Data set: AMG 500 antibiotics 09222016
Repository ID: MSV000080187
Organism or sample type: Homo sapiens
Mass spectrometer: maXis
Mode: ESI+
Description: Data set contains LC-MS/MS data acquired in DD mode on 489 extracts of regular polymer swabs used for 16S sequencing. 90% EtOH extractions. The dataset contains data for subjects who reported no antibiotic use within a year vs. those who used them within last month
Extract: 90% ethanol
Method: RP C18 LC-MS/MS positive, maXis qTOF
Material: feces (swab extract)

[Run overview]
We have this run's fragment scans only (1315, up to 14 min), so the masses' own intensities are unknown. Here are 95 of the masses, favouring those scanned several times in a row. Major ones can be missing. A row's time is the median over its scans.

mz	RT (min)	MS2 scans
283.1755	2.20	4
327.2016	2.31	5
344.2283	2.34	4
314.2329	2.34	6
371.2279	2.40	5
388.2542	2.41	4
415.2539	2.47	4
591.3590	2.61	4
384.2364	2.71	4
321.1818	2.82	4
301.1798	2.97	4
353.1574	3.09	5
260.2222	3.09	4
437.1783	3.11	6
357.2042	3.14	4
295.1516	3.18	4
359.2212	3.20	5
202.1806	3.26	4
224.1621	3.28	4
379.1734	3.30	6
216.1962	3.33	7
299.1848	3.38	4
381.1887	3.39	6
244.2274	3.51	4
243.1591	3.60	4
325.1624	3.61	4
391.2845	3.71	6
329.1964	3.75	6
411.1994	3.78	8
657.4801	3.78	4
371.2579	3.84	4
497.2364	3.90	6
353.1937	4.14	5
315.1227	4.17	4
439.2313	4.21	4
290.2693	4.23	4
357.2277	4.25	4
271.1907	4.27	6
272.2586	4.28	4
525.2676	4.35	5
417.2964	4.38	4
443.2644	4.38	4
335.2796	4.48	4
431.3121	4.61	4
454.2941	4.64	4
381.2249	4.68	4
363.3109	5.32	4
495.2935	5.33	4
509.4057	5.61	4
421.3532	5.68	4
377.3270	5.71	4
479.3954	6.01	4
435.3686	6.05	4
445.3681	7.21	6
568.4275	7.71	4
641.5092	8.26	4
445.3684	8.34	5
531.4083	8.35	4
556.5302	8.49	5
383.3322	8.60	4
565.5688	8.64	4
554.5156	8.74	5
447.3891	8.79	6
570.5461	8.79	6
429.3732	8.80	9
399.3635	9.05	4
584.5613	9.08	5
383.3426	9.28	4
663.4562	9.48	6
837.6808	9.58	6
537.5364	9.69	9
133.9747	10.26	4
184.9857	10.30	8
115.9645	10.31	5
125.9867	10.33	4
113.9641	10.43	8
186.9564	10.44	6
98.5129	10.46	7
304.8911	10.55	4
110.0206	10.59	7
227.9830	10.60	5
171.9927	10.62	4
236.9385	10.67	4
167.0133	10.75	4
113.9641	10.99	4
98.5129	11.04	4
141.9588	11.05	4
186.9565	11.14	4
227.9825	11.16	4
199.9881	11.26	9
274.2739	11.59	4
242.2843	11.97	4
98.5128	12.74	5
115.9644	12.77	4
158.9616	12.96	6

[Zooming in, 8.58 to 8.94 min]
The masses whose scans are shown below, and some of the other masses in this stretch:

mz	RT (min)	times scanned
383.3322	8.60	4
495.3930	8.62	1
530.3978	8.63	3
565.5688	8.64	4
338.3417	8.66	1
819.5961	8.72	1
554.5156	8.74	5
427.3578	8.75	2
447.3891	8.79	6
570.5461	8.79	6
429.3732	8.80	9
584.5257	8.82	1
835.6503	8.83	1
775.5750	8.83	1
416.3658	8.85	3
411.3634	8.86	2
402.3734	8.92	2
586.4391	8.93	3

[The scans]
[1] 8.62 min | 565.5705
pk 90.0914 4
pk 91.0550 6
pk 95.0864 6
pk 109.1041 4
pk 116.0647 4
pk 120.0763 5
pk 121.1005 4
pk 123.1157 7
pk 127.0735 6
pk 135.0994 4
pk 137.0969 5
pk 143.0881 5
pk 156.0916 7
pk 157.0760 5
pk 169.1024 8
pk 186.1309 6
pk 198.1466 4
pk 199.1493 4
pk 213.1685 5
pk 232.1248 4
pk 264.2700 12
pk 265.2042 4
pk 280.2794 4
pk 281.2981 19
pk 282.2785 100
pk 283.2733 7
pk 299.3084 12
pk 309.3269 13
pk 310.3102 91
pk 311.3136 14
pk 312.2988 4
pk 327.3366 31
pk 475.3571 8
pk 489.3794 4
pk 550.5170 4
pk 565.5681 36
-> [M+H]+ of C36H72N2O2; a weak lead is N-[2-(hexadecanoylamino)ethyl]octadecanamide, CCCCCCCCCCCCCCCCCC(=O)NCCNC(=O)CCCCCCCCCCCCCCC or something close to it.
Peaks: 565.5681 precursor | 327.3366 C20H43N2O+ | 310.3102 C20H40NO+ | 309.3269 C20H41N2+ | 283.2733 C17H35N2O+ | 282.2785 C18H36NO+ | 264.2700 C18H34N+ | 137.0969 C9H13O+ | 95.0864 C7H11+ | 91.0550 C7H7+ | 90.0914 C4H12NO+

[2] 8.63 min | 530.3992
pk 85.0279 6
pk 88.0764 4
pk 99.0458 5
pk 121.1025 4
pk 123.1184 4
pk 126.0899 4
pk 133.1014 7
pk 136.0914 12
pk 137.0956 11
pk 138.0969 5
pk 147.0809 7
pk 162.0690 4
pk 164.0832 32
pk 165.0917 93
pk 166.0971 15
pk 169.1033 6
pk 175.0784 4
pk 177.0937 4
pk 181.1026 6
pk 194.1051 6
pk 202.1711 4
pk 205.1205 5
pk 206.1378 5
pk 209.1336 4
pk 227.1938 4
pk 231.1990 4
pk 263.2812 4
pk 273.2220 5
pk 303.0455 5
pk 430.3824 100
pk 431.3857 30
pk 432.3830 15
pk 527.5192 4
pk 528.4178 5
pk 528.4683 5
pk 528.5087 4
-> Fragments with one fitting formula: 133.1014 C10H13+, 85.0279 C4H5O2+. No confident formula. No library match.

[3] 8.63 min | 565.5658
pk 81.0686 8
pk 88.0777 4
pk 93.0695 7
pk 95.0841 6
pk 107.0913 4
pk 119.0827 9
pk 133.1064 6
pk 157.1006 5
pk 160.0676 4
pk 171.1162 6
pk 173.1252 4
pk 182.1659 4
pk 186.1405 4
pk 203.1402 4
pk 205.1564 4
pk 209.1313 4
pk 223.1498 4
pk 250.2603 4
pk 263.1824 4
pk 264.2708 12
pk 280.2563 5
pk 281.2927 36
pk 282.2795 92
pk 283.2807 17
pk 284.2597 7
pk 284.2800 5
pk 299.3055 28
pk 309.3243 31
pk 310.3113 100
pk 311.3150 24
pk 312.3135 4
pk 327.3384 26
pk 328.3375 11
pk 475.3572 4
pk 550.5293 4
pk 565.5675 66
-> [M+H]+ of C36H72N2O2; probably N-[2-(hexadecanoylamino)ethyl]octadecanamide, CCCCCCCCCCCCCCCCCC(=O)NCCNC(=O)CCCCCCCCCCCCCCC or a near isomer.
Peaks: 565.5675 precursor | 327.3384 C20H43N2O+ | 310.3113 C20H40NO+ | 299.3055 C18H39N2O+ | 284.2597 C17H34NO2+ | 282.2795 C18H36NO+ | 171.1162 C13H15+ | 157.1006 C12H13+ | 119.0827 C4H11N2O2+ | 93.0695 C7H9+

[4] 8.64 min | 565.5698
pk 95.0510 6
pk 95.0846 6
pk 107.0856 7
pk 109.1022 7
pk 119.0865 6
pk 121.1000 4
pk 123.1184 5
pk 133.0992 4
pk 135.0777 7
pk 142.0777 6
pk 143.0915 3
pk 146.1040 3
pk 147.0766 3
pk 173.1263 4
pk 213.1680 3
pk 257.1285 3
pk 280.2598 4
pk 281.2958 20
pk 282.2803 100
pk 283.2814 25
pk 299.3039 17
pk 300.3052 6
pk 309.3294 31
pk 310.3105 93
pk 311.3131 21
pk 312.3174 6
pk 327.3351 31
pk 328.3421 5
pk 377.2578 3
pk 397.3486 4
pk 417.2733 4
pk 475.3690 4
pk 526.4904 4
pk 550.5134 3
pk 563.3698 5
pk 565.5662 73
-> [M+H]+ of C36H72N2O2; a weak lead is N-[2-(hexadecanoylamino)ethyl]octadecanamide, CCCCCCCCCCCCCCCCCC(=O)NCCNC(=O)CCCCCCCCCCCCCCC or something close to it. This scan alone may not settle the call.
Peaks: 565.5662 precursor | 310.3105 C20H40NO+ | 282.2803 C18H36NO+ | 281.2958 C18H37N2+ | 119.0865 C9H11+ | 109.1022 C8H13+ | 107.0856 C8H11+

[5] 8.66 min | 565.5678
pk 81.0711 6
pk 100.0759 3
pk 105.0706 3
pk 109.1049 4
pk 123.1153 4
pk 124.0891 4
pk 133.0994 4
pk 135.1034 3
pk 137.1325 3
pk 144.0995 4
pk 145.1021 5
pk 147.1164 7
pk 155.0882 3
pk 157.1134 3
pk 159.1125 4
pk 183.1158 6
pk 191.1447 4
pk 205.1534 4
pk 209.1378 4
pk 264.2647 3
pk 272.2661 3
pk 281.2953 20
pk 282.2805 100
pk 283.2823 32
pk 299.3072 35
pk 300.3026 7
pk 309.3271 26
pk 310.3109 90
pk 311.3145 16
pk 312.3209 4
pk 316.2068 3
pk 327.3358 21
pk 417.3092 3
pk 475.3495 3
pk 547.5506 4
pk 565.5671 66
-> [M+H]+ of C36H72N2O2; probably N-[2-(hexadecanoylamino)ethyl]octadecanamide, CCCCCCCCCCCCCCCCCC(=O)NCCNC(=O)CCCCCCCCCCCCCCC or a near isomer.
Peaks: 565.5671 precursor | 327.3358 C20H43N2O+ | 310.3109 C20H40NO+ | 309.3271 C20H41N2+ | 299.3072 C18H39N2O+ | 282.2805 C18H36NO+ | 281.2953 C18H37N2+ | 147.1164 C11H15+ | 145.1021 C11H13+

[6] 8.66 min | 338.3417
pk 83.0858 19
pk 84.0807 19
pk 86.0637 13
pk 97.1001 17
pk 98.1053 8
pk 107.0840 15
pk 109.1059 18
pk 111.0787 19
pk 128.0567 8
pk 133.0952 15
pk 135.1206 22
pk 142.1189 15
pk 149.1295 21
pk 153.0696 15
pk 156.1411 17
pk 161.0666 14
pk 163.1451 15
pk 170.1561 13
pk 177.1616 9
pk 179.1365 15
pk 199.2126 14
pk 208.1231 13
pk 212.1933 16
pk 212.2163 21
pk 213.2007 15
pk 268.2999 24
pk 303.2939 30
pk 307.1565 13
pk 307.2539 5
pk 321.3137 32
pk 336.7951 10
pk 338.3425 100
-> Composition C22H44NO+; not identified further. Much of the strong signal is not assigned to this ion.

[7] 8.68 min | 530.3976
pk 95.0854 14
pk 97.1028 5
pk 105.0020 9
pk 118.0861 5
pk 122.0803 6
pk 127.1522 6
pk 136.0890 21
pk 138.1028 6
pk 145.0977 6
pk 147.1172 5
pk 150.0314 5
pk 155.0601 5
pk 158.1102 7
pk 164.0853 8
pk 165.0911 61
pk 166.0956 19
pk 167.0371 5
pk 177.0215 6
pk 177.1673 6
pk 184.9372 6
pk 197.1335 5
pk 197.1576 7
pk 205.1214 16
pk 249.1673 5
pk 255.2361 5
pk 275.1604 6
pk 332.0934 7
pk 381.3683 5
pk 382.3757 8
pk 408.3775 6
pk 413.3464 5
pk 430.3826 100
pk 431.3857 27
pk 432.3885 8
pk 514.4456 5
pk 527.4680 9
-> Fragments with one fitting formula: 147.1172 C11H15+, 118.0861 C5H12NO2+, 95.0854 C7H11+. No confident formula. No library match.

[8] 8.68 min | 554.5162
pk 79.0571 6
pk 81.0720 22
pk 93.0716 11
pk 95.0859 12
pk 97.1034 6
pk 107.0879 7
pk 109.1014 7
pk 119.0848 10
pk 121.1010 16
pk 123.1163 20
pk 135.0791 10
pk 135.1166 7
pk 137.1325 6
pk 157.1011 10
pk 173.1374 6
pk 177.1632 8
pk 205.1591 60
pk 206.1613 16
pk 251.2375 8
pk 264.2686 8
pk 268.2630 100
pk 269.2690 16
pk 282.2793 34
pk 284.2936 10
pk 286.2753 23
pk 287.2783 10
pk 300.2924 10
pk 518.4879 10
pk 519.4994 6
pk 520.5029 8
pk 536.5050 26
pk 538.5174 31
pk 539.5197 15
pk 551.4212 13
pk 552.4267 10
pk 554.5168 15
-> Likely the lipid Cer 34:1;O3 (C34H67NO4, [M+H]+).
Peaks: 554.5168 precursor | 536.5050 C34H66NO3+ (loss of H2O) | 286.2753 C17H36NO2+ | 284.2936 C18H38NO+ | 282.2793 C18H36NO+ | 268.2630 C17H34NO+ | 264.2686 C18H34N+ | 251.2375 C17H31O+ | 205.1591 C14H21O+ | 177.1632 C13H21+ | 157.1011 C12H13+ | 137.1325 C10H17+ | 135.1166 C10H15+ | 123.1163 C9H15+ | 121.1010 C9H13+ | 119.0848 C9H11+ | 109.1014 C8H13+ | 95.0859 C7H11+

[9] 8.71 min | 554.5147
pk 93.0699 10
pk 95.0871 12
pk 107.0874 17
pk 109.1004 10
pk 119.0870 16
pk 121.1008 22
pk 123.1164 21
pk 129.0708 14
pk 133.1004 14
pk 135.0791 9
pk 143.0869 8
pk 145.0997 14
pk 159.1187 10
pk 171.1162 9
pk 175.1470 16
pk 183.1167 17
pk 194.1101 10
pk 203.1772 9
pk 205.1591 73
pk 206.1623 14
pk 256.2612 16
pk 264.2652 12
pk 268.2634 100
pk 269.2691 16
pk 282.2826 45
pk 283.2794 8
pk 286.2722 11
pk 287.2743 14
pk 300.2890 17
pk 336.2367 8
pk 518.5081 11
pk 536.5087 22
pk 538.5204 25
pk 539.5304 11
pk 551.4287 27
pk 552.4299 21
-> Best ion formula, uncertain: C34H68NO4+.

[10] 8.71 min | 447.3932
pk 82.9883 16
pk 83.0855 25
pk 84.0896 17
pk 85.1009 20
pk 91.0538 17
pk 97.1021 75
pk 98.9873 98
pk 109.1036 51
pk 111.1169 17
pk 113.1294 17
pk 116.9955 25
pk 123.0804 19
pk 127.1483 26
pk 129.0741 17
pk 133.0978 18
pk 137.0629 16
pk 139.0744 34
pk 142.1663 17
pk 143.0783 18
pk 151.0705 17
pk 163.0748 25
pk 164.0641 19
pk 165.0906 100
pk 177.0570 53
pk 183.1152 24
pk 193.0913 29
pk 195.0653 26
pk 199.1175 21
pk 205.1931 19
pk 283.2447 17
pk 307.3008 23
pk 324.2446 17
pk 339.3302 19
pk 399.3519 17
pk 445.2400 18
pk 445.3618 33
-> Fragments with one fitting formula: 127.1483 C9H19+, 111.1169 C8H15+, 97.1021 C7H13+, 91.0538 C7H7+, 85.1009 C6H13+, 83.0855 C6H11+. Often a marker: 91.0538 (benzyl or tropylium); isomers are possible. No confident formula. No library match.

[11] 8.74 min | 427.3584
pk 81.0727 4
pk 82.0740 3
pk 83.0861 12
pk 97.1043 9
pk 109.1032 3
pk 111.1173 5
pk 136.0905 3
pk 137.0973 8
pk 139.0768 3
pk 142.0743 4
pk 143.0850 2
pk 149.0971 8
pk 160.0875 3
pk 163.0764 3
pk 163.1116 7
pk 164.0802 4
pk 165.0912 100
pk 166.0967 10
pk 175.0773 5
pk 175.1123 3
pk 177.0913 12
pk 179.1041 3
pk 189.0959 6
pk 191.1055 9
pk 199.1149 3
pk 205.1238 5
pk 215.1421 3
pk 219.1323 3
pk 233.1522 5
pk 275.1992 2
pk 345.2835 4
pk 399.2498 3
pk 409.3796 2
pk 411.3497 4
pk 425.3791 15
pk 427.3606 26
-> Ion C29H47O2+, likely [M+H]+ of C29H46O2; structure open. This scan alone may not settle the call.
Structure candidates for C29H46O2 [M+H]+, most likely first: 25% CC(C)=CCCC(C)=CCCC(C)CCCC1(C)CCc2c(C)c(O)c(C)c(C)c2O1 | 12% Cc1c(C)c2c(c(C)c1O)CCC(C)(CCCC(C)CC=CC(C)C=CCC(C)C)O2 | 3% CC(C)=CCCC(C)CCCC(C)=CCCC1(C)CCc2c(C)c(O)c(C)c(C)c2O1 (in silico) | 60% other
Peaks: 427.3606 precursor | 205.1238 C13H17O2+ | 177.0913 C11H13O2+ | 165.0912 C10H13O2+ | 163.1116 C11H15O+ | 149.0971 C10H13O+ | 137.0973 C9H13O+ | 111.1173 C8H15+ | 83.0861 C6H11+

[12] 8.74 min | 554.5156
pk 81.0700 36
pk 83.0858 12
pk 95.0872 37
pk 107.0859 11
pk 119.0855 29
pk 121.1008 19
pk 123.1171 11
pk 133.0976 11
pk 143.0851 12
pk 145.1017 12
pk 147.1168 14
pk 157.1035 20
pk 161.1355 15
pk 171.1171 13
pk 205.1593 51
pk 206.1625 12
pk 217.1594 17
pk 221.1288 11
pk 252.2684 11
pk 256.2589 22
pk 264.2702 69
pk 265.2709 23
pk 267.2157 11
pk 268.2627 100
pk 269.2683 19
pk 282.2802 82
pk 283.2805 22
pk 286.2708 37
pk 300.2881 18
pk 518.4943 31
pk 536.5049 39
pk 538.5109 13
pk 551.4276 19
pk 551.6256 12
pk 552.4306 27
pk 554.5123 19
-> Tentatively the lipid Cer 34:1;O3 (C34H67NO4, [M+H]+).
Peaks: 554.5123 precursor | 536.5049 C34H66NO3+ (loss of H2O) | 518.4943 C34H64NO2+ (loss of 2 H2O) | 282.2802 C18H36NO+ | 268.2627 C17H34NO+ | 264.2702 C18H34N+ | 252.2684 C17H34N+ | 217.1594 C15H21O+ | 205.1593 C14H21O+ | 171.1171 C13H15+ | 147.1168 C11H15+ | 145.1017 C11H13+ | 143.0851 C11H11+ | 123.1171 C9H15+ | 121.1008 C9H13+ | 119.0855 C9H11+ | 107.0859 C8H11+ | 83.0858 C6H11+ | 81.0700 C6H9+

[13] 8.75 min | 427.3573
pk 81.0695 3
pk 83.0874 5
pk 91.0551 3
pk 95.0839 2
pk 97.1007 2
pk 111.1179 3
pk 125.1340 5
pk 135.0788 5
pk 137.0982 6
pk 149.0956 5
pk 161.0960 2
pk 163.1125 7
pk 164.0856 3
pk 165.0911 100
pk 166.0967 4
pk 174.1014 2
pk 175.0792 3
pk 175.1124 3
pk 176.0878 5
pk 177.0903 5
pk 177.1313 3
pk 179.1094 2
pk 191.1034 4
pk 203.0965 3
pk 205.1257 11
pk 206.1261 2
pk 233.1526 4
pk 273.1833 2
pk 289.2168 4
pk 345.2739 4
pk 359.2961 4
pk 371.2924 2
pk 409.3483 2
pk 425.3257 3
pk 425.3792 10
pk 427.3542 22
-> Ion C29H47O2+, likely [M+H]+ of C29H46O2; structure open. This scan alone may not settle the call.
Structure candidates for C29H46O2 [M+H]+, most likely first: 25% CC(C)=CCCC(C)=CCCC(C)CCCC1(C)CCc2c(C)c(O)c(C)c(C)c2O1 | 12% Cc1c(C)c2c(c(C)c1O)CCC(C)(CCCC(C)CC=CC(C)C=CCC(C)C)O2 | 3% CC(C)=CCCC(C)CCCC(C)=CCCC1(C)CCc2c(C)c(O)c(C)c(C)c2O1 (in silico) | 60% other
Peaks: 427.3542 precursor | 233.1526 C15H21O2+ (loss of C14H26) | 177.0903 C11H13O2+ | 165.0911 C10H13O2+ | 163.1125 C11H15O+ | 149.0956 C10H13O+

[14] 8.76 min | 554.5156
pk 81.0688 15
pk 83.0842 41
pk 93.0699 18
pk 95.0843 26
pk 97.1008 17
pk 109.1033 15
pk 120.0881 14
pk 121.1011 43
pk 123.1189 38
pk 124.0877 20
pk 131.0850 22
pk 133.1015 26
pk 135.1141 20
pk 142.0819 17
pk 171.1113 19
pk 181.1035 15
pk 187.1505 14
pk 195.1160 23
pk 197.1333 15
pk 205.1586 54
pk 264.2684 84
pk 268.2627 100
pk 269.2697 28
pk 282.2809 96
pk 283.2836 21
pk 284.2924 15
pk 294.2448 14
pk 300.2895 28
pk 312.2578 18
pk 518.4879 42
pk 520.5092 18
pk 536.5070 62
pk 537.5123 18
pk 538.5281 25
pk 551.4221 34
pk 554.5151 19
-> Likely the lipid Cer 34:0;O4 (C34H69NO5, [M+H-H2O]+).
Peaks: 554.5151 precursor | 536.5070 C34H66NO3+ (loss of H2O) | 300.2895 C18H38NO2+ | 294.2448 C18H32NO2+ | 282.2809 C18H36NO+ | 268.2627 C17H34NO+ | 264.2684 C18H34N+ | 205.1586 C14H21O+ | 197.1333 C15H17+ | 133.1015 C10H13+ | 131.0850 C10H11+ | 121.1011 C9H13+ | 97.1008 C7H13+ | 93.0699 C7H9+

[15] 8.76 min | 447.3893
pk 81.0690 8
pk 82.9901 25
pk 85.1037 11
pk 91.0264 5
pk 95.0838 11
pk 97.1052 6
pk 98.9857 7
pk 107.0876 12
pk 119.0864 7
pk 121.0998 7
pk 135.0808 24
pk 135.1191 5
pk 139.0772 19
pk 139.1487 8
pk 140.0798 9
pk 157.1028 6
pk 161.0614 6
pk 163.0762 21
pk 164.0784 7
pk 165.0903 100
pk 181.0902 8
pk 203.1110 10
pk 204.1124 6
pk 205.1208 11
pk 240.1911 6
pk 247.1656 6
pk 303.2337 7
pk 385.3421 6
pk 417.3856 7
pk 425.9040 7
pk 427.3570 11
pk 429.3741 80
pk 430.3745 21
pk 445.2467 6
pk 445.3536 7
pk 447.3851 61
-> Fragments with one fitting formula: 139.1487 C10H19+, 119.0864 C9H11+. No confident formula. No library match.

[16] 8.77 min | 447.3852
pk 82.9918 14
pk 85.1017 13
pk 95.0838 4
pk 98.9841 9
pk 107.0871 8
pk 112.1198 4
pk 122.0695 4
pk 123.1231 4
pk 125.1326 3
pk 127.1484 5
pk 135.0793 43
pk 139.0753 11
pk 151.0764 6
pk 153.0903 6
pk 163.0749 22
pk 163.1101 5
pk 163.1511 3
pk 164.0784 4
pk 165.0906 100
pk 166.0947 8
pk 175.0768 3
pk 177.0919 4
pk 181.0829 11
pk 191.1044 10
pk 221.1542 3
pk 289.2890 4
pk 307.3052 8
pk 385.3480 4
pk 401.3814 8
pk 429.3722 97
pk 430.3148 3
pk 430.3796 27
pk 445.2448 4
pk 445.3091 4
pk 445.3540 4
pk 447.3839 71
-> Ion C29H51O3+, likely [M+H]+ of C29H50O3; structure open.
Structure candidates for C29H50O3 [M+H]+, most likely first: 50% Tocopherylquinone, CC1=C(C)C(=O)C(CCC(C)(O)CCCC(C)CCCC(C)CCCC(C)C)=C(C)C1=O | 6% CC1=C(C)C(=O)C2(CCC(C)CCCC(C)CCCC(C)CCCC(C)C)OC2(C)C1=O | 6% CC1=C(C)C2=C(CCC(C)(CCCC(C)CCCC(C)CCCC(C)C)O2)C(C)(O)C1=O | 5% Cc1c(O)c(C)c2c(c1CO)OC(C)(CCCC(C)CCCC(C)CCCC(C)C)CC2 | 4% CC1=C(C)C(C)(O)C(=O)C2=C1OC(C)(CCCC(C)CCCC(C)CCCC(C)C)CC2 | 29% other
Peaks: 447.3839 precursor | 430.3796 C29H50O2+• | 429.3722 C29H49O2+ (loss of H2O) | 385.3480 C27H45O+ (loss of C2H6O2) | 289.2890 C21H37+ (loss of C8H14O3) | 177.0919 C11H13O2+ | 165.0906 C10H13O2+ | 163.0749 C10H11O2+ | 153.0903 C9H13O2+ | 151.0764 C9H11O2+ | 139.0753 C8H11O2+ | 127.1484 C9H19+ | 85.1017 C6H13+

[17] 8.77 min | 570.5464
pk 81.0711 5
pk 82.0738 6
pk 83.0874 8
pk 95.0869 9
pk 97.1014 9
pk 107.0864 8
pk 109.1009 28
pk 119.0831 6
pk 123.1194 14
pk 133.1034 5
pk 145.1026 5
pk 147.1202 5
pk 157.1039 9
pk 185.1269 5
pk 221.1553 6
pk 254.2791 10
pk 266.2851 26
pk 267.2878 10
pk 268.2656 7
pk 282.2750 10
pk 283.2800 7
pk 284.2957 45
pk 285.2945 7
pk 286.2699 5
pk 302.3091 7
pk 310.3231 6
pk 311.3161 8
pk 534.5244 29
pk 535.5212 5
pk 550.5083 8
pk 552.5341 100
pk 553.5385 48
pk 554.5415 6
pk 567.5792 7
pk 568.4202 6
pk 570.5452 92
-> Tentatively the lipid Cer 35:0;O3 (C35H71NO4, [M+H]+).
Peaks: 570.5452 precursor | 552.5341 C35H70NO3+ (loss of H2O) | 534.5244 C35H68NO2+ (loss of 2 H2O) | 284.2957 C18H38NO+ | 268.2656 C17H34NO+ | 266.2851 C18H36N+ | 221.1553 C14H21O2+ | 109.1009 C8H13+ | 107.0864 C8H11+ | 97.1014 C7H13+ | 81.0711 C6H9+

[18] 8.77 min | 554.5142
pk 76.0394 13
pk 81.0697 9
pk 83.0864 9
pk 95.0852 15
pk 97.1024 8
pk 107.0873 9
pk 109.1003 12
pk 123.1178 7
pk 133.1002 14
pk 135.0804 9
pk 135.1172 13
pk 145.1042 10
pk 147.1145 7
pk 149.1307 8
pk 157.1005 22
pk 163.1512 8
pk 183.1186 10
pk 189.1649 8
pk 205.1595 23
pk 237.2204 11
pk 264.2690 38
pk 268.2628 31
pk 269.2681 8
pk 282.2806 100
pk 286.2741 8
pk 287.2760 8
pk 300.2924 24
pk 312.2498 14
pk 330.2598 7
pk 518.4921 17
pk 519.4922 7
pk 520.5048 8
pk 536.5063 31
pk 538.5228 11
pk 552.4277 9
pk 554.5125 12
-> Ion C34H68NO4+, likely [M+H-H2O]+ of C34H69NO5; structure open. Likely class: Sphingolipids.
Peaks: 554.5125 precursor | 536.5063 C34H66NO3+ (loss of H2O) | 518.4921 C34H64NO2+ (loss of 2 H2O) | 286.2741 C17H36NO2+ | 282.2806 C18H36NO+ | 268.2628 C17H34NO+ | 264.2690 C18H34N+ | 237.2204 C16H29O+ | 205.1595 C14H21O+ | 189.1649 C14H21+ | 157.1005 C12H13+ | 135.1172 C10H15+ | 135.0804 C9H11O+ | 123.1178 C9H15+ | 109.1003 C8H13+ | 97.1024 C7H13+ | 95.0852 C7H11+ | 83.0864 C6H11+ | 81.0697 C6H9+ | 76.0394 C2H6NO2+

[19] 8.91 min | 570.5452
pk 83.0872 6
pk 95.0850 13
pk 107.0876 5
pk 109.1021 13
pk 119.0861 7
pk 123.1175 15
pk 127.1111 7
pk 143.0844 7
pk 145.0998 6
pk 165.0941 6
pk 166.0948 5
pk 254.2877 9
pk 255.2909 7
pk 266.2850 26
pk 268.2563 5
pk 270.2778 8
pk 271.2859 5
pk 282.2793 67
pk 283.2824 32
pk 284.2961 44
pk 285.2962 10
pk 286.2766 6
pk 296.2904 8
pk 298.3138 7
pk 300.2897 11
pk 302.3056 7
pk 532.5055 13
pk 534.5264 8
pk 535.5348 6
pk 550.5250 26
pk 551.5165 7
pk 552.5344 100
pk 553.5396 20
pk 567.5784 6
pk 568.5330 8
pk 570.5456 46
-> Likely the lipid Cer 35:0;O3 (C35H71NO4, [M+H]+).
Peaks: 570.5456 precursor | 552.5344 C35H70NO3+ (loss of H2O) | 534.5264 C35H68NO2+ (loss of 2 H2O) | 302.3056 C18H40NO2+ | 300.2897 C18H38NO2+ | 284.2961 C18H38NO+ | 282.2793 C18H36NO+ | 270.2778 C17H36NO+ | 266.2850 C18H36N+ | 127.1111 C8H15O+ | 123.1175 C9H15+ | 119.0861 C9H11+ | 109.1021 C8H13+ | 95.0850 C7H11+

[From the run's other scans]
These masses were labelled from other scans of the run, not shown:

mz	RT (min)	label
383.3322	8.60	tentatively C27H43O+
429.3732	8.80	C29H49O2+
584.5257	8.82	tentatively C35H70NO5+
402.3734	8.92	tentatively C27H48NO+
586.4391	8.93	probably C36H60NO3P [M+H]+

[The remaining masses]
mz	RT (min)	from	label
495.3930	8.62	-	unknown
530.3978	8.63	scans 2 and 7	unknown
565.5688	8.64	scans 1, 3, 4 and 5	likely N-[2-(hexadecanoylamino)ethyl]octadecanamide or an isomer, C36H72N2O2 [M+H]+, usually a lab contaminant
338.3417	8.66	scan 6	probably C22H44NO+ (the spectrum may be mixed)
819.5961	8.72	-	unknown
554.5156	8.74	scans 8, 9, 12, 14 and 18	likely Cer 34:1;O3, C34H67NO4 [M+H]+
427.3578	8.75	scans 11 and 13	probably C29H46O2 [M+H]+
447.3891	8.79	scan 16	probably C29H50O3 [M+H]+
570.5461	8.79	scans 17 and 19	likely Cer 35:0;O3, C35H71NO4 [M+H]+
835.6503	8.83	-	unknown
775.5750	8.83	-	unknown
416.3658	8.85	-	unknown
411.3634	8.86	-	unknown